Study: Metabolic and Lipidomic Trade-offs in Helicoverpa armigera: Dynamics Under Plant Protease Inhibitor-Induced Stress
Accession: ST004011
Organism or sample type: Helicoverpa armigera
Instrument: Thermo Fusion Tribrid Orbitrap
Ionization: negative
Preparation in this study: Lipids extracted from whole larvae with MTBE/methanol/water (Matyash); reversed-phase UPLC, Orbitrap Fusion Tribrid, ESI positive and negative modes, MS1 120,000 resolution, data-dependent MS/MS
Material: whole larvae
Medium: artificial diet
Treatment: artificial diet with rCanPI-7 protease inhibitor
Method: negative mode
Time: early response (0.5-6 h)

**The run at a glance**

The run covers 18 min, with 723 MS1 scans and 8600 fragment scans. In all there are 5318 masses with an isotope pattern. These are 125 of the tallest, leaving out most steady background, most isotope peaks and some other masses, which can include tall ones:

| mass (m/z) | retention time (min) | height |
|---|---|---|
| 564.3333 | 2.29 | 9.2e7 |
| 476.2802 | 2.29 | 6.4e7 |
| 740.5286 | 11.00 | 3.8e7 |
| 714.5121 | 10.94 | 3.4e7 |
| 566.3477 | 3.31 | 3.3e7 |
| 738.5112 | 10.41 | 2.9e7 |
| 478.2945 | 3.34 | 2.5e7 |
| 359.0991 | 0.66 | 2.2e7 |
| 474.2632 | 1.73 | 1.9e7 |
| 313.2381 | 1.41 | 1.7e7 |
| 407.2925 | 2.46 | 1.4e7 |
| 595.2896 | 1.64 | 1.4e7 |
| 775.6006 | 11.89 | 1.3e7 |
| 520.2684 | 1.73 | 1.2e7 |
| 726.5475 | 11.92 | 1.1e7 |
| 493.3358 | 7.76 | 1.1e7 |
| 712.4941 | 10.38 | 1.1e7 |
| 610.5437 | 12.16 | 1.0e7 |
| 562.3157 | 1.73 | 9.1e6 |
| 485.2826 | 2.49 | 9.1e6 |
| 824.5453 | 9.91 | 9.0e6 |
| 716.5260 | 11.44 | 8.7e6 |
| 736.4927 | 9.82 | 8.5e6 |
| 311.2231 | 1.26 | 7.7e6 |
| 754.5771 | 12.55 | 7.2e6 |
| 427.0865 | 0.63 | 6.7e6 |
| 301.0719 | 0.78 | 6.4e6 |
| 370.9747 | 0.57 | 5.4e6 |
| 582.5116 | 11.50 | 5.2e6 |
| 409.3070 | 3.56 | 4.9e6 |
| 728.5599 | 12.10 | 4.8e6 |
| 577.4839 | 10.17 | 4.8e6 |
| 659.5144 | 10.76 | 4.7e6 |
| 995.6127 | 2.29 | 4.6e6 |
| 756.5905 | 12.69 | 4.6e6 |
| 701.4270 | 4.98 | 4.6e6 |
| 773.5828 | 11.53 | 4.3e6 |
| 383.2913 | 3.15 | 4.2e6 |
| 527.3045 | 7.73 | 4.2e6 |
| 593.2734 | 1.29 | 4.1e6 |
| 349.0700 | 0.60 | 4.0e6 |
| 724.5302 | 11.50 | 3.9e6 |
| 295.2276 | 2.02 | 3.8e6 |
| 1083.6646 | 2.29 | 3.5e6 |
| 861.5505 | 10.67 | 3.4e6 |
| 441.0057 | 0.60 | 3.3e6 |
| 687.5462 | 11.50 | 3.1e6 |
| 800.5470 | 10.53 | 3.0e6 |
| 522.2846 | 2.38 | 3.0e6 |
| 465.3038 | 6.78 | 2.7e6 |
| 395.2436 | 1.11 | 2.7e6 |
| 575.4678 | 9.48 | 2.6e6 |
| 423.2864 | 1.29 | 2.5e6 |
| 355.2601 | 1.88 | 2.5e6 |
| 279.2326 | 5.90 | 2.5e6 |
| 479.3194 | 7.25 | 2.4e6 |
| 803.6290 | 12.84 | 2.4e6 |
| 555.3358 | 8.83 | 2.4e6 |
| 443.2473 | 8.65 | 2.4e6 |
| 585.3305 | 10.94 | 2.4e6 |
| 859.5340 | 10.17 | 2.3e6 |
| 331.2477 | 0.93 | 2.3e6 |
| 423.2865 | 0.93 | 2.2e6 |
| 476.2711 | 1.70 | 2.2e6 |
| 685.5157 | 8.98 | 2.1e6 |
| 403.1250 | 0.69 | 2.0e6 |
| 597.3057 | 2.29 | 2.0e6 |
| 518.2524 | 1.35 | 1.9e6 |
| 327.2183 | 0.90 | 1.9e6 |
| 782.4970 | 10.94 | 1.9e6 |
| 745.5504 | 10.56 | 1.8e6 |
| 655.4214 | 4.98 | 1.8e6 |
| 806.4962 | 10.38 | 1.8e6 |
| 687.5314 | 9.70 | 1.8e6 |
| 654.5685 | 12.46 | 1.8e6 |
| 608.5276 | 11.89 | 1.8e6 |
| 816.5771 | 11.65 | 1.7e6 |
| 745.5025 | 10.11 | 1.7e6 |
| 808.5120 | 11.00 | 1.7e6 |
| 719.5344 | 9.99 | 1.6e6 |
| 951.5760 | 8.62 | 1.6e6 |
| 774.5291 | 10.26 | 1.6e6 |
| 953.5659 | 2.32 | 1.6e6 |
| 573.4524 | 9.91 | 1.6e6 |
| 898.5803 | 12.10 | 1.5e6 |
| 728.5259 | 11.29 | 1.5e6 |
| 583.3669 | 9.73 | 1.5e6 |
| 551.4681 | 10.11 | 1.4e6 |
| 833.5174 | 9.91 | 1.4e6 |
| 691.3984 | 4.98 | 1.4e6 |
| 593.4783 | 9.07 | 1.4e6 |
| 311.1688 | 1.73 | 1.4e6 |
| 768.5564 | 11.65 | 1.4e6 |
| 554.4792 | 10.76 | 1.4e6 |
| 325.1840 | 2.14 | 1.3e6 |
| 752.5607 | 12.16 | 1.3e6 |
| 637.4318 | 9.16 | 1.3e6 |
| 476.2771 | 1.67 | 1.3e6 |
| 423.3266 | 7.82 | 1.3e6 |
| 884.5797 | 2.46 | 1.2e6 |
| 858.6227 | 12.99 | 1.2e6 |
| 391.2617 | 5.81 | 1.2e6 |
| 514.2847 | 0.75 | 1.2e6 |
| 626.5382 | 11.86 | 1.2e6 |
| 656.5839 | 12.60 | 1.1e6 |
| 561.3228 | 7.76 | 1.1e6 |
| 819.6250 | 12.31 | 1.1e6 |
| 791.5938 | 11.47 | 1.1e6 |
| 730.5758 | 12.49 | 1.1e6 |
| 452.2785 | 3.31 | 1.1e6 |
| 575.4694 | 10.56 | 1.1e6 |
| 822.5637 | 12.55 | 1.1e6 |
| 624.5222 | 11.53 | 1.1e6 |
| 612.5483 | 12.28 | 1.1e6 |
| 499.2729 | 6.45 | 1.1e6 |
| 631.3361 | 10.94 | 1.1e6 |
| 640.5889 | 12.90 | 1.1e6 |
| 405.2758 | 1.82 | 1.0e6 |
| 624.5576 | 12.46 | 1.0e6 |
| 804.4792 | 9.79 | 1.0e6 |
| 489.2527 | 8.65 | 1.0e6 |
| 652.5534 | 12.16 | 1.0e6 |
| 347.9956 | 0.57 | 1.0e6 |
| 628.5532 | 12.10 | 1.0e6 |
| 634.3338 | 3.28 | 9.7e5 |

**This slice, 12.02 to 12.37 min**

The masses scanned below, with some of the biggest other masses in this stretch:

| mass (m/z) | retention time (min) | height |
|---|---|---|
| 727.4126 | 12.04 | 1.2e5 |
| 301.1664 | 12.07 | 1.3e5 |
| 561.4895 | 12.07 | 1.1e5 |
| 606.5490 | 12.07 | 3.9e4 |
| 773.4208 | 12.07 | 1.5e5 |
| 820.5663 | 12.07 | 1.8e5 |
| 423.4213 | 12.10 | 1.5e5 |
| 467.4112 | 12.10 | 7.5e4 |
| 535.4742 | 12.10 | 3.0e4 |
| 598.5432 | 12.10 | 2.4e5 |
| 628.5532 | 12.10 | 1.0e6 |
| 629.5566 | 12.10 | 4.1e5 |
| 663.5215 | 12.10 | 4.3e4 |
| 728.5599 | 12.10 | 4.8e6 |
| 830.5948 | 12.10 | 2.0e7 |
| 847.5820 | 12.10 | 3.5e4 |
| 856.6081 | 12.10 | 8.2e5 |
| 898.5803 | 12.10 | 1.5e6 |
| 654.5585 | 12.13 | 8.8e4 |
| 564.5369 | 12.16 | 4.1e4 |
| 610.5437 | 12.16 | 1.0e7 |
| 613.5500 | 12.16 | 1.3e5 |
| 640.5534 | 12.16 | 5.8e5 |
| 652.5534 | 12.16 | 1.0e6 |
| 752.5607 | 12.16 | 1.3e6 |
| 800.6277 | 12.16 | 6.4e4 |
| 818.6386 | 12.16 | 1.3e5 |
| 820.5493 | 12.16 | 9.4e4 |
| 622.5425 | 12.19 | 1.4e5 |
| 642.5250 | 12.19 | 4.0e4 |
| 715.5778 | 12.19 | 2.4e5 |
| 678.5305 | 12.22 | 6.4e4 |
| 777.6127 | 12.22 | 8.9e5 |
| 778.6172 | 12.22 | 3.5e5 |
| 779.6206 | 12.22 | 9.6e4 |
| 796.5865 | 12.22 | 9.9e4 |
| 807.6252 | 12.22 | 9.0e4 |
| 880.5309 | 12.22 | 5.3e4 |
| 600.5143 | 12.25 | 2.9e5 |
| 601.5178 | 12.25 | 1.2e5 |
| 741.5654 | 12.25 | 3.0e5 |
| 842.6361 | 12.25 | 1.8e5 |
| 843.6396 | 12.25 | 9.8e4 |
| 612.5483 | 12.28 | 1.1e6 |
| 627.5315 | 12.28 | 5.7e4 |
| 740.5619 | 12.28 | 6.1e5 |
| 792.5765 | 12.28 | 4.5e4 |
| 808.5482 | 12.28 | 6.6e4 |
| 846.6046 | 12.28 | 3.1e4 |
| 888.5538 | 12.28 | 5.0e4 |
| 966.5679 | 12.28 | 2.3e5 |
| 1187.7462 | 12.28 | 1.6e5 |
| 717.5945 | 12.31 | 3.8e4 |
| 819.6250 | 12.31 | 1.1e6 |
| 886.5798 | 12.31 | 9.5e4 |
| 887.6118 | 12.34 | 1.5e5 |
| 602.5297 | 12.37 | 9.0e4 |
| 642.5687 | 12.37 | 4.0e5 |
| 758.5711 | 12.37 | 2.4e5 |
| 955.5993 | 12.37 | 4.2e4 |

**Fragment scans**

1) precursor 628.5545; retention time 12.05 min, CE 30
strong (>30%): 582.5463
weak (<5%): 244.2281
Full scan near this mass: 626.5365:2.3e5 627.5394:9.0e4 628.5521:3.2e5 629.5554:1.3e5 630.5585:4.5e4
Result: Composition C37H74NO6-; not identified further.

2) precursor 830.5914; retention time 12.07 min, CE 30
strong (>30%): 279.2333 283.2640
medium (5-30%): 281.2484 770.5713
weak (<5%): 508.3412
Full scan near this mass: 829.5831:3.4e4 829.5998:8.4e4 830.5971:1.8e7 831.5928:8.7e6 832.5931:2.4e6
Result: Fragments are those of a phosphatidylcholine. Mass fits PC 36:2, C44H84NO8P, as [M+HCOO]-.

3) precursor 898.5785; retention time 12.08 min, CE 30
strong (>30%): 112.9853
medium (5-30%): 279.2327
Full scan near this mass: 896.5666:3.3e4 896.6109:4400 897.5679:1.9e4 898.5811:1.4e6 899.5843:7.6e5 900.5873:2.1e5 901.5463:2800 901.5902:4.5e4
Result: Comes out with scan 2, and together they fit one molecule, C44H84NO8P, as [M+HCOO]- there and [M+HCOO+HCOONa]- here. The ion is then C46H86NNaO12P-.

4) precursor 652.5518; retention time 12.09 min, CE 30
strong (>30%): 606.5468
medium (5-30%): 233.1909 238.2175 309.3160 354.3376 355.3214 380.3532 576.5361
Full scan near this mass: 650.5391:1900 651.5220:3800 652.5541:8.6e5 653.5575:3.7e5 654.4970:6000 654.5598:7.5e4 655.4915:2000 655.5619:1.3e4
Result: Composition C39H74NO6-; not identified further.

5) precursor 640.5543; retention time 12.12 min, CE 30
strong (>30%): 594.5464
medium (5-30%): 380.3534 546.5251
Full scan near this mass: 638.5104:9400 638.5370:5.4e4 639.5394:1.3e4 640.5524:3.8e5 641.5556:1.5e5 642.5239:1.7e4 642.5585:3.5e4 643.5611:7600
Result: Composition C38H74NO6-; not identified further.

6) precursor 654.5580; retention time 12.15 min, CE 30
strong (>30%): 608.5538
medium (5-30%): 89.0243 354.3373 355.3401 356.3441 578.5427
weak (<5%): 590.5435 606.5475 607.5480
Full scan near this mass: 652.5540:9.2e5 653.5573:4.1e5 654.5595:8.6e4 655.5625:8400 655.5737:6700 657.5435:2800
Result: Losses from the precursor: CH2O2 to 608.5538. Ion formula probably C39H74NO6-. The selected precursor is its M+2 isotope peak.

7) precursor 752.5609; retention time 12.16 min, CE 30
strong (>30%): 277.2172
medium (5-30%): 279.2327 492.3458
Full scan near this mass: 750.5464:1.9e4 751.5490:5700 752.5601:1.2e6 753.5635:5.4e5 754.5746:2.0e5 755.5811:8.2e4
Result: A weak lead: PE O-38:4, C43H80NO7P, [M-H]-.

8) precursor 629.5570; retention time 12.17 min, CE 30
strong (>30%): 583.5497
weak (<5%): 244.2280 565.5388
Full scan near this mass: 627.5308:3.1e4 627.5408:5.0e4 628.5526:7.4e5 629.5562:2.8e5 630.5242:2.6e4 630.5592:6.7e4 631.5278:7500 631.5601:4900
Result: Losses from the precursor: CH2O2 to 583.5497. Composition C37H74NO6-; not identified further. The selected precursor is its M+1 isotope peak.

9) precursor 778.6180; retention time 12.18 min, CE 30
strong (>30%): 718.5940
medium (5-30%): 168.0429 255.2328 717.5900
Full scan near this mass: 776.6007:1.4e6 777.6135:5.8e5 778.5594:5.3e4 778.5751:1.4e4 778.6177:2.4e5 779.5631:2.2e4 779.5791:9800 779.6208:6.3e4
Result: Losses from the precursor: C2H4O2 to 718.5940. Composition C42H86N2O8P-; not identified further. The selected precursor is its M+1 isotope peak.

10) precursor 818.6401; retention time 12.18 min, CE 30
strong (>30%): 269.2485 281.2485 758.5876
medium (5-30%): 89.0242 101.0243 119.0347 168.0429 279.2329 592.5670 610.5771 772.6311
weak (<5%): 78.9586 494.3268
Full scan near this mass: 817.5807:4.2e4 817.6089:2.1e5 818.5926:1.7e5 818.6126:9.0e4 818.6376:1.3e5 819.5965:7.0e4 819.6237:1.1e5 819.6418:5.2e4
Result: Unknown. The spectrum may be mixed.

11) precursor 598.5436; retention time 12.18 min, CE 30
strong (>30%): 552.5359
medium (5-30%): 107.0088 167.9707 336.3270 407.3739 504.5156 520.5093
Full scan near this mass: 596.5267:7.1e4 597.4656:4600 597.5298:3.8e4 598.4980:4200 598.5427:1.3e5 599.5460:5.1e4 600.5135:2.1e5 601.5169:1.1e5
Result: Reads as inorganic or metal-containing ion.

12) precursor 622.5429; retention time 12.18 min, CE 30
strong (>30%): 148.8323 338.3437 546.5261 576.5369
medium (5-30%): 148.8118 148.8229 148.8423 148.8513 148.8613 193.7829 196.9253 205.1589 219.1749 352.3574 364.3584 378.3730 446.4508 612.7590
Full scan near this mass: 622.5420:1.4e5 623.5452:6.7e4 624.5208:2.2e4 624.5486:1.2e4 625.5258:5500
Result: Composition C38H72NO5-; not identified further.

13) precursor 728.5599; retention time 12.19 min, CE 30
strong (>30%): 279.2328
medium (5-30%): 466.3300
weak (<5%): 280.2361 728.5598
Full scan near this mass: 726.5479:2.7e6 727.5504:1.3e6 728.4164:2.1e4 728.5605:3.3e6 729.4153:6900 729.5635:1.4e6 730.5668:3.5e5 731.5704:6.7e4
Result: PE O-36:2, C41H80NO7P, [M-H]- (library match). Sum composition; the individual chains are not resolved.

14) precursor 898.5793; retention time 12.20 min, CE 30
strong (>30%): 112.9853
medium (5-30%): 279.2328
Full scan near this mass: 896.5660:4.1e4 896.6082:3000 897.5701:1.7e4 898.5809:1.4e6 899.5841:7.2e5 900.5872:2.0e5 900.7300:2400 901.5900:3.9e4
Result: Comes out with scan 2, and together they fit one molecule, C44H84NO8P, as [M+HCOO]- there and [M+HCOO+HCOONa]- here. So this ion is probably C46H86NNaO12P-.

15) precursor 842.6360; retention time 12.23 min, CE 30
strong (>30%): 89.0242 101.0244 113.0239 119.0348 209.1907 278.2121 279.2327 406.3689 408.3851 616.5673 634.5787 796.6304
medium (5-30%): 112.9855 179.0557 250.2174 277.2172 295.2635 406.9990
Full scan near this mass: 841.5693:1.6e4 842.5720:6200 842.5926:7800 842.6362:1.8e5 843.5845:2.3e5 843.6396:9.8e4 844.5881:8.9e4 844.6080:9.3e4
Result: Composition C47H88NO11-; not identified further.

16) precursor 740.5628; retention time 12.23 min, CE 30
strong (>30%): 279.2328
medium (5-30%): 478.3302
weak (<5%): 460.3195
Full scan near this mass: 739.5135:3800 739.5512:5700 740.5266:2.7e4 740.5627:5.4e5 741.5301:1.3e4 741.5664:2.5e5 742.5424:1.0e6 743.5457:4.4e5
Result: Ion formula probably C42H79NO7P-.

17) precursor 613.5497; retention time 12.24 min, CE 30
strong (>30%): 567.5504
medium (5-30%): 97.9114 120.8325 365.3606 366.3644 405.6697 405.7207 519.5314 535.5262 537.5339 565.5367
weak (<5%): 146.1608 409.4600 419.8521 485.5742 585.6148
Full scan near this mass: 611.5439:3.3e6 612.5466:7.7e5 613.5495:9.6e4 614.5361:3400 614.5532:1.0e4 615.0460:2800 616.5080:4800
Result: Reads as inorganic or metal-containing ion.

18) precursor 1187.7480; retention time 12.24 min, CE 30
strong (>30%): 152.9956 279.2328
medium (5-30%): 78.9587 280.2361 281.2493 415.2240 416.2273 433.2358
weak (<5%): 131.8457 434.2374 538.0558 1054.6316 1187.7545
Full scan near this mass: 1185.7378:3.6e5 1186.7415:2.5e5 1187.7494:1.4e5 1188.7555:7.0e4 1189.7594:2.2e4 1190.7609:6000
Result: Ion formula probably C63H111O16P2-. The selected precursor is its M+2 isotope peak.

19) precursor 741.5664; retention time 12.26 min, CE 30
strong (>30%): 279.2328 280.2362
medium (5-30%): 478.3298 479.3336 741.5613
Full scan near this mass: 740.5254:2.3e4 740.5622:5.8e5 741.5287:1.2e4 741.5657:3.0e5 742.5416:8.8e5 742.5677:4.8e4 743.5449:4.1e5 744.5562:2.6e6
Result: Probably PC O-34:3, C42H80NO7P, as [M-H]-. The selected precursor is its M+1 isotope peak.

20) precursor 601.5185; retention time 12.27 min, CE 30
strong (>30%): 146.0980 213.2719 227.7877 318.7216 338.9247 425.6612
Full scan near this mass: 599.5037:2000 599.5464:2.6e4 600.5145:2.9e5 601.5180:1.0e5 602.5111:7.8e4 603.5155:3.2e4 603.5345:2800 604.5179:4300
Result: Reads as inorganic or metal-containing ion.

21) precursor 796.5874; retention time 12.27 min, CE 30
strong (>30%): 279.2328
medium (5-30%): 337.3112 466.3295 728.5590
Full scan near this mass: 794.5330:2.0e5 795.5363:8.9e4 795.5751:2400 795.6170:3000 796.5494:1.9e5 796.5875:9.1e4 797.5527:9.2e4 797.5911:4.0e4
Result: Likely formula C45H84NO8P ([M-H]-, ion C45H83NO8P-).

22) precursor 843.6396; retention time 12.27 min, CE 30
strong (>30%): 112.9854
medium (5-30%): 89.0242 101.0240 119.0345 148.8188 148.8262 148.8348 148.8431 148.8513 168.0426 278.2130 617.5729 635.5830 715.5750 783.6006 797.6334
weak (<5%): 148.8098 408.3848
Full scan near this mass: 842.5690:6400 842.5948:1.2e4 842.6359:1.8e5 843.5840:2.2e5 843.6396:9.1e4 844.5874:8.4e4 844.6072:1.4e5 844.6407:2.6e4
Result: Composition C47H88NO11-; not identified further. The selected precursor is its M+1 isotope peak. The spectrum may be mixed.

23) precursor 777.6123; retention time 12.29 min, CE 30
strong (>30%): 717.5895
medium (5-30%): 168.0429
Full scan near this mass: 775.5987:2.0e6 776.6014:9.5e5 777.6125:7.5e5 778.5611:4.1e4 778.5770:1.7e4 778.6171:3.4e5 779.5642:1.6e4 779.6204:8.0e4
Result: sphingomyelin; SM 36:0;O2; C41H85N2O6P; [M+HCOO]-.

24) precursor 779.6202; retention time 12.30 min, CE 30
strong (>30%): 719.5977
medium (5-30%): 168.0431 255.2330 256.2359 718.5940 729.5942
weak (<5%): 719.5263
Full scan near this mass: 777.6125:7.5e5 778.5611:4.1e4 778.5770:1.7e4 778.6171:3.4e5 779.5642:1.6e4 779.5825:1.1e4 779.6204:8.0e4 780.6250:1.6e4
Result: Losses from the precursor: C2H4O2 to 719.5977. Probably SM 36:0;O2, C41H85N2O6P, as [M+HCOO]-. The selected precursor is its M+2 isotope peak.

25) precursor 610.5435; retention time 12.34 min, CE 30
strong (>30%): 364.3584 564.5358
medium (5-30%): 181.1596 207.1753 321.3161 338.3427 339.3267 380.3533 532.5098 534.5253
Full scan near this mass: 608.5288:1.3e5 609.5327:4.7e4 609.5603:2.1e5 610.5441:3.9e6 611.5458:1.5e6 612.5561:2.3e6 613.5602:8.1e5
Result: Composition C37H72NO5-; not identified further.

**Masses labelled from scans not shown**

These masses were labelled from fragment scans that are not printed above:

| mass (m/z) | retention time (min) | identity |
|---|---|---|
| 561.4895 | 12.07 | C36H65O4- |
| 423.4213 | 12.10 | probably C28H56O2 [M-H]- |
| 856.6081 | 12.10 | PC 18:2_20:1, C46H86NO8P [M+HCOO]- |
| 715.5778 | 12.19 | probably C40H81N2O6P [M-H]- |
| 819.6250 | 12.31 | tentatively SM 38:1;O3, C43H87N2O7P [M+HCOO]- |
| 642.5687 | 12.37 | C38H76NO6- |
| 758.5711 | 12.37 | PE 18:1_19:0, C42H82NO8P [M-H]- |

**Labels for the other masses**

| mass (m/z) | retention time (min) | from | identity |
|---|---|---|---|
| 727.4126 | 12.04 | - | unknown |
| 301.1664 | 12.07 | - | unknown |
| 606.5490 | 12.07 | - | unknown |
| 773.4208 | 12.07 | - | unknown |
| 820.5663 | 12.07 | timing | probably [M+Cl]- of the molecule that gives 830.5948 (PC 36:2) |
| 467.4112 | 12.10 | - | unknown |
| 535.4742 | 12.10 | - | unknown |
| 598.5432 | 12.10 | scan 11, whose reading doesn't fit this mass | unknown |
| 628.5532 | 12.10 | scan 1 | C37H74NO6- |
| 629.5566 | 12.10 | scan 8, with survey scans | probably an isotope peak of 628.5532 |
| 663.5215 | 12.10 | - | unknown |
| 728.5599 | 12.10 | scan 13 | putatively PE O-36:2, C41H80NO7P [M-H]- |
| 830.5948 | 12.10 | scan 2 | PC 36:2, C44H84NO8P [M+HCOO]- |
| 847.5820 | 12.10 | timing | probably [M+NO3]- of the molecule that gives 830.5948 (PC 36:2) |
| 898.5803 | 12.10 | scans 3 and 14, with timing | probably [M+HCOO+HCOONa]- of the molecule that gives 830.5948 (PC 36:2) |
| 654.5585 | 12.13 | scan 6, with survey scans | probably an isotope peak of 652.5534 |
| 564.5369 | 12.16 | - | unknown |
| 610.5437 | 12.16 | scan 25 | C37H72NO5- |
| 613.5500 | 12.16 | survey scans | probably an isotope peak of 610.5437 |
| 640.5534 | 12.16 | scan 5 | C38H74NO6- |
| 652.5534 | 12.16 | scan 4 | C39H74NO6- |
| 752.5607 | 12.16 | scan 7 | tentatively PE O-38:4, C43H80NO7P [M-H]- |
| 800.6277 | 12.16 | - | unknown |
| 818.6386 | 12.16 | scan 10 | unknown |
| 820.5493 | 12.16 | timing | probably [M-H+HCOONa]- of the molecule that gives 752.5607 (tentatively PE O-38:4) |
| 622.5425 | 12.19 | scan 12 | C38H72NO5- |
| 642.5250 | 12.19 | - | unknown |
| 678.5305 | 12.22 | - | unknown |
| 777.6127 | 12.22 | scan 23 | SM 36:0;O2, C41H85N2O6P [M+HCOO]- |
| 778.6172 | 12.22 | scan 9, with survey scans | probably an isotope peak of 777.6127 |
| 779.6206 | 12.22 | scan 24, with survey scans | probably an isotope peak of 777.6127 |
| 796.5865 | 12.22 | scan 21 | probably C45H84NO8P [M-H]- |
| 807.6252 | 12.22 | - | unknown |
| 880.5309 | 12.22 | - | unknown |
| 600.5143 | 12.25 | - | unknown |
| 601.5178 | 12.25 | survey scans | probably an isotope peak of 600.5143 |
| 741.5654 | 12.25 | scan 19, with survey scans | probably an isotope peak of 740.5619 |
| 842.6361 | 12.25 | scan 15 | C47H88NO11- |
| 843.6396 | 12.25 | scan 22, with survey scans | probably an isotope peak of 842.6361 |
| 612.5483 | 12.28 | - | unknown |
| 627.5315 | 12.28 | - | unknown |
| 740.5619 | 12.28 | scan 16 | tentatively C42H79NO7P- |
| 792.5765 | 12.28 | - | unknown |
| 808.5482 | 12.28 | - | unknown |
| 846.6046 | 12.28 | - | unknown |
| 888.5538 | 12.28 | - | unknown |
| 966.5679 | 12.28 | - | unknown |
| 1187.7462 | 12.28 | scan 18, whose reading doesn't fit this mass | unknown |
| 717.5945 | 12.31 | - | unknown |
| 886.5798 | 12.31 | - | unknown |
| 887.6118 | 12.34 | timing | probably [M+HCOO+HCOONa]- of the molecule that gives 819.6250 (tentatively SM 38:1;O3) |
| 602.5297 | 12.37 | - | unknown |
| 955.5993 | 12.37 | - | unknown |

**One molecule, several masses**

- At 12.10 min, 4 masses probably come from one molecule, PC 36:2 (C44H84NO8P): 830.5948 [M+HCOO]-, 820.5663 [M+Cl]-, 847.5820 [M+NO3]- and 898.5803 [M+HCOO+HCOONa]-.
- At 12.16 min, 2 masses probably come from one molecule, tentatively PE O-38:4 (C43H80NO7P): 752.5607 [M-H]- and 820.5493 [M-H+HCOONa]-.
- At 12.31 min, 2 masses probably come from one molecule, tentatively SM 38:1;O3 (C43H87N2O7P): 819.6250 [M+HCOO]- and 887.6118 [M+HCOO+HCOONa]-.